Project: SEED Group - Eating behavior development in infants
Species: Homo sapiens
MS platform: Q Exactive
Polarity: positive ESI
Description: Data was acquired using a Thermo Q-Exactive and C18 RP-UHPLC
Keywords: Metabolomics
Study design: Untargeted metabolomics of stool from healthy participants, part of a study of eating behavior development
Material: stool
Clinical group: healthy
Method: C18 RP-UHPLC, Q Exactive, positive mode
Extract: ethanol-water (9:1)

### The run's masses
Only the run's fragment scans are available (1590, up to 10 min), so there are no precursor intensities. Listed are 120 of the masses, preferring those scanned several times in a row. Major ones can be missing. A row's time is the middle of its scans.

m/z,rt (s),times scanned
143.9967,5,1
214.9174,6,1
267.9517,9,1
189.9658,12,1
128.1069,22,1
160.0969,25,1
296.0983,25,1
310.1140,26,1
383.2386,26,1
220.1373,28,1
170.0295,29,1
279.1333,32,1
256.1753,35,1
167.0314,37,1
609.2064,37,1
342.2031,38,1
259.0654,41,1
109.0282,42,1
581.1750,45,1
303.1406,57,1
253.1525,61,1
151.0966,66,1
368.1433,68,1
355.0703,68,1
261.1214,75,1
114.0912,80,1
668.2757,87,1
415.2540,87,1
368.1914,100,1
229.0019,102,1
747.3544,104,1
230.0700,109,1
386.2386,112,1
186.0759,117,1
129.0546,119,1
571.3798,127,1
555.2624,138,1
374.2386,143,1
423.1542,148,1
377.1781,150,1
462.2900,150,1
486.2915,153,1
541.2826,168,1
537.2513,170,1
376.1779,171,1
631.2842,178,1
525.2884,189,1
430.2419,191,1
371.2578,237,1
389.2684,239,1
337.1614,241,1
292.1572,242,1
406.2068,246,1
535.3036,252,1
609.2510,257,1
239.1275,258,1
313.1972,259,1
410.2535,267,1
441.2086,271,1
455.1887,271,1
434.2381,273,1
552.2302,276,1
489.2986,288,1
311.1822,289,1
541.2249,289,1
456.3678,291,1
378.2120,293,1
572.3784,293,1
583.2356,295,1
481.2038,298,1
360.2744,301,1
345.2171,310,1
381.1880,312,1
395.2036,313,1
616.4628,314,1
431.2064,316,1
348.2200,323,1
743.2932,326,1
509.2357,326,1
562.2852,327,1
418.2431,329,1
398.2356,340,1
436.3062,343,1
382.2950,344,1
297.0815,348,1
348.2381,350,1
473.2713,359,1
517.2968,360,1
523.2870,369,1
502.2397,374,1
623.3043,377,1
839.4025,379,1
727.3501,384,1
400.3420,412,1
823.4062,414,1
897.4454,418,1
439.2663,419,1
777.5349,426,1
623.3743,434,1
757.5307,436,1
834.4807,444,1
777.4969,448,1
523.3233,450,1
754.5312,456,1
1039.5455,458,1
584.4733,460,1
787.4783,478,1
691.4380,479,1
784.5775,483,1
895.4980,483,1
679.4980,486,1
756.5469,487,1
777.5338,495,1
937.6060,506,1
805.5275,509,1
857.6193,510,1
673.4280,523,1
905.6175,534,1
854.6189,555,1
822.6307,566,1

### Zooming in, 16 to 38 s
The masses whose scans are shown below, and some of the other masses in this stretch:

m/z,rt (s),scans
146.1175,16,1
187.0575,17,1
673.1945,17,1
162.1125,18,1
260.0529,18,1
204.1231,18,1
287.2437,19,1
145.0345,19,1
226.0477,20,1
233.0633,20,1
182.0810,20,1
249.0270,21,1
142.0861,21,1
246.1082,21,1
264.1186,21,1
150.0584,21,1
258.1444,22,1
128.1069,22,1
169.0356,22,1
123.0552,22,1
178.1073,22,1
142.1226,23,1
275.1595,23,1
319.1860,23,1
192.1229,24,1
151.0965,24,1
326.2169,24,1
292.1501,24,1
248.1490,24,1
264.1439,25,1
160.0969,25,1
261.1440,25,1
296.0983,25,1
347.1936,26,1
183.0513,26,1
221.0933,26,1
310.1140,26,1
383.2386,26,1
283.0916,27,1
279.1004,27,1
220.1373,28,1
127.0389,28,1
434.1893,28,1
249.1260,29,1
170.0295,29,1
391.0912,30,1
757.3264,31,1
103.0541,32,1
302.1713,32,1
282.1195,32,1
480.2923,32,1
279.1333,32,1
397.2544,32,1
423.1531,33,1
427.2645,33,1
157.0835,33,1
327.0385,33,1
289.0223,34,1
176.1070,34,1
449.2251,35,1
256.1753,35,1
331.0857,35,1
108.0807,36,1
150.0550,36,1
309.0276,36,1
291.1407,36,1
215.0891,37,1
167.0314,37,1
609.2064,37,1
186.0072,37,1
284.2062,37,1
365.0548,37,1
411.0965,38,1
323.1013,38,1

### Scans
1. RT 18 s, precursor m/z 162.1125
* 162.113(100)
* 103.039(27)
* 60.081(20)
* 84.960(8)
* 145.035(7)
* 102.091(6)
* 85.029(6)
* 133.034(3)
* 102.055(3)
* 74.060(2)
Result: Ion formula C7H16NO3+; adduct and structure open.

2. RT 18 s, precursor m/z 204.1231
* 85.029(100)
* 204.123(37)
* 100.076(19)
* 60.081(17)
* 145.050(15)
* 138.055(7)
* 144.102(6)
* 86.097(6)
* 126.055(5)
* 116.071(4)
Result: Ion formula C9H18NO4+; adduct and structure open.

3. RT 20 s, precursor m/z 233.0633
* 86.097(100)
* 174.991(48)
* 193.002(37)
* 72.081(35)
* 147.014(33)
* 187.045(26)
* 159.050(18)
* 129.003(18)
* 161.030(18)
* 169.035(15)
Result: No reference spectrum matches. No confident formula.

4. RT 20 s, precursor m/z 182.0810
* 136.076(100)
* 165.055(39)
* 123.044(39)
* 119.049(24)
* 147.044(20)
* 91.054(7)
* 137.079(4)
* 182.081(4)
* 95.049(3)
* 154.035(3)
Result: Putatively Tyrosine (C9H11NO3, [M+H]+): NC(Cc1ccc(O)cc1)C(=O)O

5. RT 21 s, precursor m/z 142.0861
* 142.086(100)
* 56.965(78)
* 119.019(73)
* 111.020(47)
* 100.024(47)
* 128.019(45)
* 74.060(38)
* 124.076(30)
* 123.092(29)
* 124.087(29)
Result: Ion formula C7H12NO2+; adduct and structure open. Some main peaks are unassigned, so the spectrum may be mixed.

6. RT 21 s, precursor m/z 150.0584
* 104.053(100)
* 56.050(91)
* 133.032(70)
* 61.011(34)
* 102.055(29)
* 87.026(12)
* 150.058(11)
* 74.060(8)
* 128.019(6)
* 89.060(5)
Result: Neutral formula C5H11NO2S ([M+H]+); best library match Methionine, SMILES CSCCC(N)C(=O)O.

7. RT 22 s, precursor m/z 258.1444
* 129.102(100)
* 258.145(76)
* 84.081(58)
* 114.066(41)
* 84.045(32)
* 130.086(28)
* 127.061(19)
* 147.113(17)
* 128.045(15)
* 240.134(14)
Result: Ion formula C11H20N3O4+; adduct and structure open.

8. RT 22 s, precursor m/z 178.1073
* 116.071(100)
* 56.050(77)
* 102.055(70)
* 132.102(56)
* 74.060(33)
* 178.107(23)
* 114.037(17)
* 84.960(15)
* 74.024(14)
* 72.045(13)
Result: C7H16NO4+; most likely C7H15NO4 as [M+H]+. No structure assigned.
Structure candidates for C7H15NO4 [M+H]+, most likely first: CC(CO)NC(C(=O)O)C(C)O, p=0.23; 2-amino-4-(2-hydroxypropoxy)butanoic acid, CC(O)COCCC(N)C(=O)O, p=0.04; none of these, p=0.73

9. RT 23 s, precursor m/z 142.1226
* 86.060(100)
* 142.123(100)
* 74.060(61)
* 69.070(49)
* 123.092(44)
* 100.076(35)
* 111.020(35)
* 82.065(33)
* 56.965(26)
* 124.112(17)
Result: Ion formula C8H16NO+; adduct and structure open. May be an in-source fragment.

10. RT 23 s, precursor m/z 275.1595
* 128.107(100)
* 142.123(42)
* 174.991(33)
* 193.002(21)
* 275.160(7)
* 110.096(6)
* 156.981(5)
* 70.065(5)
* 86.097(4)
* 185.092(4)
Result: C12H23N2O5+; most likely C12H22N2O5 as [M+H]+. No structure assigned.

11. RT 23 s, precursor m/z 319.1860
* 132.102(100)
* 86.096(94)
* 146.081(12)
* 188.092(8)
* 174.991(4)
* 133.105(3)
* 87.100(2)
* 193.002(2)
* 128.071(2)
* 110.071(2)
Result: C14H27N2O6+; most likely C14H26N2O6 as [M+H]+. No structure assigned.

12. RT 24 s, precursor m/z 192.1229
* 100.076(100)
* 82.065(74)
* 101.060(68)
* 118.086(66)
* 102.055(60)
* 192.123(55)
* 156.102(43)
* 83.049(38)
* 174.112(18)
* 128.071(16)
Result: Ion formula C8H18NO4+; adduct and structure open.

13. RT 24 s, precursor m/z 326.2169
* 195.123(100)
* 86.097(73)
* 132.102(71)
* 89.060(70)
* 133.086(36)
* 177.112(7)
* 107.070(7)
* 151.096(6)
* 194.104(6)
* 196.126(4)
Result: Ion formula C14H32NO7+; adduct and structure open. This ion alone may not settle the call.

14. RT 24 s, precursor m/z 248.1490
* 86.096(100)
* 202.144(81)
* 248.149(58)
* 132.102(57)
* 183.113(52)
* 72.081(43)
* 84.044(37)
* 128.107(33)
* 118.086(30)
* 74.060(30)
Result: C11H22NO5+; most likely C11H21NO5 as [M+H]+. No structure assigned.

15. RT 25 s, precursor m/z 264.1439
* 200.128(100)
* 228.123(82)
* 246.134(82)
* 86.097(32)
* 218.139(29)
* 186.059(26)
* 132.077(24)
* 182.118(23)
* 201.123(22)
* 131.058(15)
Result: C11H22NO6+; most likely C11H21NO6 as [M+H]+. No structure assigned. Class: Carboxylic acids and derivatives.
Structure candidates for C11H21NO6 [M+H]+, most likely first: CC(C)CC(NCC(=O)C(O)C(O)CO)C(=O)O, p=0.19; CC(C)CC(NCC1(O)OCC(O)C1O)C(=O)O (in silico), p=0.06; none of these, p=0.75

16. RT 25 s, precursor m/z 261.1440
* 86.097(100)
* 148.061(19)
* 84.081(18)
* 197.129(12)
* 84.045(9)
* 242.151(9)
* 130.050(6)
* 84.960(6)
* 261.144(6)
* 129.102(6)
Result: [M+H]+ of C11H20N2O5. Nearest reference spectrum Leu-Glu, CC(C)CC(N)C(=O)NC(CCC(=O)O)C(=O)O; the fit is partial, so an isomer is as likely.

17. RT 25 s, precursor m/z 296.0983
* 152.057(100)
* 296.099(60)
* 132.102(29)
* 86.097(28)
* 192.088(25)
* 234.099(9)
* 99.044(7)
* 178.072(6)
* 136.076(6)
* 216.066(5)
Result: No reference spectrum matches. Candidate ion formulas, none certain: C11H22NO4S2+, score 0.27. By mass alone: 132.102 C6H14NO2+, 99.044 C5H7O2+, 86.097 C5H12N+. Often a marker: 86.097 (leucine or isoleucine immonium); isomers are possible.

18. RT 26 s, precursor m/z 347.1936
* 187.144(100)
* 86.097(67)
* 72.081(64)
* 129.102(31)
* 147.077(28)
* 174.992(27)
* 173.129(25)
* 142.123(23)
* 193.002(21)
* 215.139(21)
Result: C14H27N4O6+; most likely C14H26N4O6 as [M+H]+. No structure assigned.

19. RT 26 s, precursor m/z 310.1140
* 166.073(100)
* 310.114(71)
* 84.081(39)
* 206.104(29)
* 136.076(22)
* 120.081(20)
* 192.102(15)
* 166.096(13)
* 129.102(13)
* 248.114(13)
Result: C12H16N5O5+; most likely C12H15N5O5 as [M+H]+. No structure assigned.

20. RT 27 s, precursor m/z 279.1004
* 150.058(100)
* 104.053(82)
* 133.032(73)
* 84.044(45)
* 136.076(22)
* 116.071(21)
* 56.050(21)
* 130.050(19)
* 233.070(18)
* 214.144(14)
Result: Tentative: gamma-Glutamylmethionine (C10H18N2O5S, [M+H]+), CSCCC(NC(=O)CCC(N)C(=O)O)C(=O)O, or a close isomer.

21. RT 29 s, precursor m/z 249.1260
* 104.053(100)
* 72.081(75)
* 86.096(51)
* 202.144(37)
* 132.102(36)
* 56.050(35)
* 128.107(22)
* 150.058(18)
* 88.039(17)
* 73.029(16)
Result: C10H21N2O3S+; most likely C10H20N2O3S as [M+H]+. No structure assigned. Class: Carboxylic acids and derivatives.
Structure candidates for C10H20N2O3S [M+H]+, most likely first: met-val, CSCCC(N)C(=O)NC(C(=O)O)C(C)C, p=0.10; CSCCC(NC(=O)C(N)C(C)C)C(=O)O, p=0.05; none of these, p=0.85

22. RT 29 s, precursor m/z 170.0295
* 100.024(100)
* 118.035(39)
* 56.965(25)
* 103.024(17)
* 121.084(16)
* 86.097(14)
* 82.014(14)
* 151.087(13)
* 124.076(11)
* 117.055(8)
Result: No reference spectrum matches. No confident formula.

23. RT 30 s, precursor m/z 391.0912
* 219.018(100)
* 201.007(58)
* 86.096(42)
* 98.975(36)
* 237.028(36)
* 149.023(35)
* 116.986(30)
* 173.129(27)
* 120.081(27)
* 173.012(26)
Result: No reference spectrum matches. Candidate ion formulas, none certain: C13H19N4O8S+, score 0.39. By mass alone: 173.129 C8H17N2O2+, 120.081 C8H10N+, 86.096 C5H12N+. Often a marker: 120.081 (phenylalanine immonium), 86.096 (leucine or isoleucine immonium); isomers are possible.

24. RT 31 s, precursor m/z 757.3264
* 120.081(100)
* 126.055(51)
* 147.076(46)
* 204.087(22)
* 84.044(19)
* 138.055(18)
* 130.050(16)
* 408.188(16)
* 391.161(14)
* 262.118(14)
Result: C32H49N6O15+; most likely C32H48N6O15 as [M+H]+. No structure assigned.

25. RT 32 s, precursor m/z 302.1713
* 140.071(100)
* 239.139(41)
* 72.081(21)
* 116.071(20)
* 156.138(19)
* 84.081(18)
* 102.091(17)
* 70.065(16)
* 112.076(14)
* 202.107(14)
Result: Ion formula C13H24N3O5+; adduct and structure open.

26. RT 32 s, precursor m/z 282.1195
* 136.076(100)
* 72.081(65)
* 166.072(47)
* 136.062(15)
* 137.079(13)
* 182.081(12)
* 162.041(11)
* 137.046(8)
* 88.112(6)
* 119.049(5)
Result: C11H16N5O4+; most likely C11H15N5O4 as [M+H]+. No structure assigned.

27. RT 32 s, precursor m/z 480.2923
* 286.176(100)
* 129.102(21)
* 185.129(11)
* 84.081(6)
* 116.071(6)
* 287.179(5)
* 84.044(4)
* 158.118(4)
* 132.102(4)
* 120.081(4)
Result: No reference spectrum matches. No confident formula. By mass alone: 129.102 C6H13N2O+, 116.071 C5H10NO2+, 84.081 C5H10N+.

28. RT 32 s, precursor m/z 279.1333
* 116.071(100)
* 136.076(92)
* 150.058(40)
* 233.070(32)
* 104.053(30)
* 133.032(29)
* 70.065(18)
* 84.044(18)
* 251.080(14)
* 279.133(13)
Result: [M+H]+ of C14H18N2O4: tyrosyl-proline, NC(Cc1ccc(O)cc1)C(=O)N1CCCC1C(=O)O, or an isomer much like it. Class: Carboxylic acids and derivatives.

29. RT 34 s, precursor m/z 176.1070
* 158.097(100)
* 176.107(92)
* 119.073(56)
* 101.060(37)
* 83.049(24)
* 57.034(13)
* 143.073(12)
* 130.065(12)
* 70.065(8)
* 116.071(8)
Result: Ion formula C11H14NO+; adduct and structure open.

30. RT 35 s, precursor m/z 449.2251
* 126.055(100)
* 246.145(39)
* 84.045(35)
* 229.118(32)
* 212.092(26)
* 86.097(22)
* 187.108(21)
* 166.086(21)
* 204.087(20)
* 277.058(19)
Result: C18H33N4O9+; most likely C18H32N4O9 as [M+H]+. No structure assigned.
Structure candidates for C18H32N4O9 [M+H]+, most likely first: CC(=O)NC1C(NC(=O)CC(N)C(=O)NC(CC(C)C)C(=O)O)OC(CO)C(O)C1O (in silico), p=0.10; CCC(C)C(NC(=O)C(N)CC(=O)NC1OC(CO)C(O)C(O)C1NC(C)=O)C(=O)O (in silico), p=0.03; none of these, p=0.87

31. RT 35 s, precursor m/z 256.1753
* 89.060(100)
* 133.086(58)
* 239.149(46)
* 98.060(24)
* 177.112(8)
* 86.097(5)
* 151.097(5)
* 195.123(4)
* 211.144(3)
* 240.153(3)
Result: Ion formula C10H26NO6+; adduct and structure open. Class: Organooxygen compounds.

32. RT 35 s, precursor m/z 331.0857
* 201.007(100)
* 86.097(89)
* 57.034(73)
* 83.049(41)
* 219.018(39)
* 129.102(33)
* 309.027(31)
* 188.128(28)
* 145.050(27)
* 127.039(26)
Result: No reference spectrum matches. No confident formula. By mass alone: 145.050 C6H9O4+, 129.102 C6H13N2O+, 86.097 C5H12N+, 83.049 C5H7O+, 57.034 C3H5O+. Often a marker: 86.097 (leucine or isoleucine immonium); isomers are possible.

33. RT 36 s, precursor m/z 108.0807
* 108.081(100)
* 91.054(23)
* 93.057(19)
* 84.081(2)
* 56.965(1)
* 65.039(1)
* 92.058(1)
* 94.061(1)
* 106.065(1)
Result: Ion formula C7H10N+; adduct and structure open. Class: Benzene and substituted derivatives.

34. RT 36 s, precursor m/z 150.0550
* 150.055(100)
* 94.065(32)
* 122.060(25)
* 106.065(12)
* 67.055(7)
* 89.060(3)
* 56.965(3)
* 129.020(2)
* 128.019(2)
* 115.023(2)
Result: Ion formula C8H8NO2+; adduct and structure open.

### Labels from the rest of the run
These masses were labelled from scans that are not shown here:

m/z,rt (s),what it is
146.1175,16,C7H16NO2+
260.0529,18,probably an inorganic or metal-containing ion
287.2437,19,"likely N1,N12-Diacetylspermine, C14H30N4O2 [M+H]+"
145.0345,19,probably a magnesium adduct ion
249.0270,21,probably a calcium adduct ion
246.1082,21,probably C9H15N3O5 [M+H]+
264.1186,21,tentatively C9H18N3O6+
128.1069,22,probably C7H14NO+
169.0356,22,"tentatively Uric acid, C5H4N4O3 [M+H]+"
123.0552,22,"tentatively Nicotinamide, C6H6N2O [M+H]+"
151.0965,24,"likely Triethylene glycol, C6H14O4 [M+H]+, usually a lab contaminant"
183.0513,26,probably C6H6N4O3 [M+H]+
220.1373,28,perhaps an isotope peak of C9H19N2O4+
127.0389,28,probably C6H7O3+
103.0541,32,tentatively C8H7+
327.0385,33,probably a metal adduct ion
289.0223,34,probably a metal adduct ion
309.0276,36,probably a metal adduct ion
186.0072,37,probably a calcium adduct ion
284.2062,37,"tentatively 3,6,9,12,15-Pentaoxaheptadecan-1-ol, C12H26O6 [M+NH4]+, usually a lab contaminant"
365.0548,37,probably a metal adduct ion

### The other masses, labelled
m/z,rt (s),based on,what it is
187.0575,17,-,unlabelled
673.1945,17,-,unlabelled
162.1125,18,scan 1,C7H16NO3+
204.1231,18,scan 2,C9H18NO4+
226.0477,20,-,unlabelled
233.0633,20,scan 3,unlabelled
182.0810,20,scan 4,"putatively Tyrosine, C9H11NO3 [M+H]+"
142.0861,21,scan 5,probably C7H12NO2+ (the spectrum may be mixed)
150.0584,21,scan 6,"putatively Methionine, C5H11NO2S [M+H]+"
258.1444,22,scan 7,C11H20N3O4+
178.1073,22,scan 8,probably C7H15NO4 [M+H]+
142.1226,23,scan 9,C8H16NO+
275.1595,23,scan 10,probably C12H22N2O5 [M+H]+
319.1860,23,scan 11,probably C14H26N2O6 [M+H]+
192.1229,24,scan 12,C8H18NO4+
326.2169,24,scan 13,probably C14H32NO7+
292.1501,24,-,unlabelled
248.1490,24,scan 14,probably C11H21NO5 [M+H]+
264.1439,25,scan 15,probably C11H21NO6 [M+H]+
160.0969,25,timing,probably [M+H-H2O]+ of the molecule that gives 178.1073 (C7H15NO4)
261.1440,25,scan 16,"tentatively Leu-Glu or an isomer, C11H20N2O5 [M+H]+"
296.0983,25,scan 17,unlabelled
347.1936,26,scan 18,probably C14H26N4O6 [M+H]+
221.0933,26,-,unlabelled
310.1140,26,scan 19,probably C12H15N5O5 [M+H]+
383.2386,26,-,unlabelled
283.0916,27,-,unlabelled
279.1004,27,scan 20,"tentatively gamma-Glutamylmethionine or an isomer, C10H18N2O5S [M+H]+"
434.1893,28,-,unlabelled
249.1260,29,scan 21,probably C10H20N2O3S [M+H]+
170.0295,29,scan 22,unlabelled
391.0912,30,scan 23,unlabelled
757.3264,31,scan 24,probably C32H48N6O15 [M+H]+
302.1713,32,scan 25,C13H24N3O5+
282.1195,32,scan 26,probably C11H15N5O4 [M+H]+
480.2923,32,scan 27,unlabelled
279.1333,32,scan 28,"tyrosyl-proline or an isomer, C14H18N2O4 [M+H]+"
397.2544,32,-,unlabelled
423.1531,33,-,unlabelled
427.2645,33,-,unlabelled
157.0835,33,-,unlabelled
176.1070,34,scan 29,C11H14NO+
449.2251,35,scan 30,probably C18H32N4O9 [M+H]+
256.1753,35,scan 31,C10H26NO6+
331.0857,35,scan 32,unlabelled
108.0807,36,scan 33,C7H10N+
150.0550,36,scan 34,C8H8NO2+
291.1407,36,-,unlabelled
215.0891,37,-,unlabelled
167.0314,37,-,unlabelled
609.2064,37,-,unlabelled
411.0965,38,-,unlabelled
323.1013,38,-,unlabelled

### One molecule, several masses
- At 22 s, 2 masses probably come from one molecule, C7H15NO4: 178.1073 [M+H]+ and 160.0969 [M+H-H2O]+.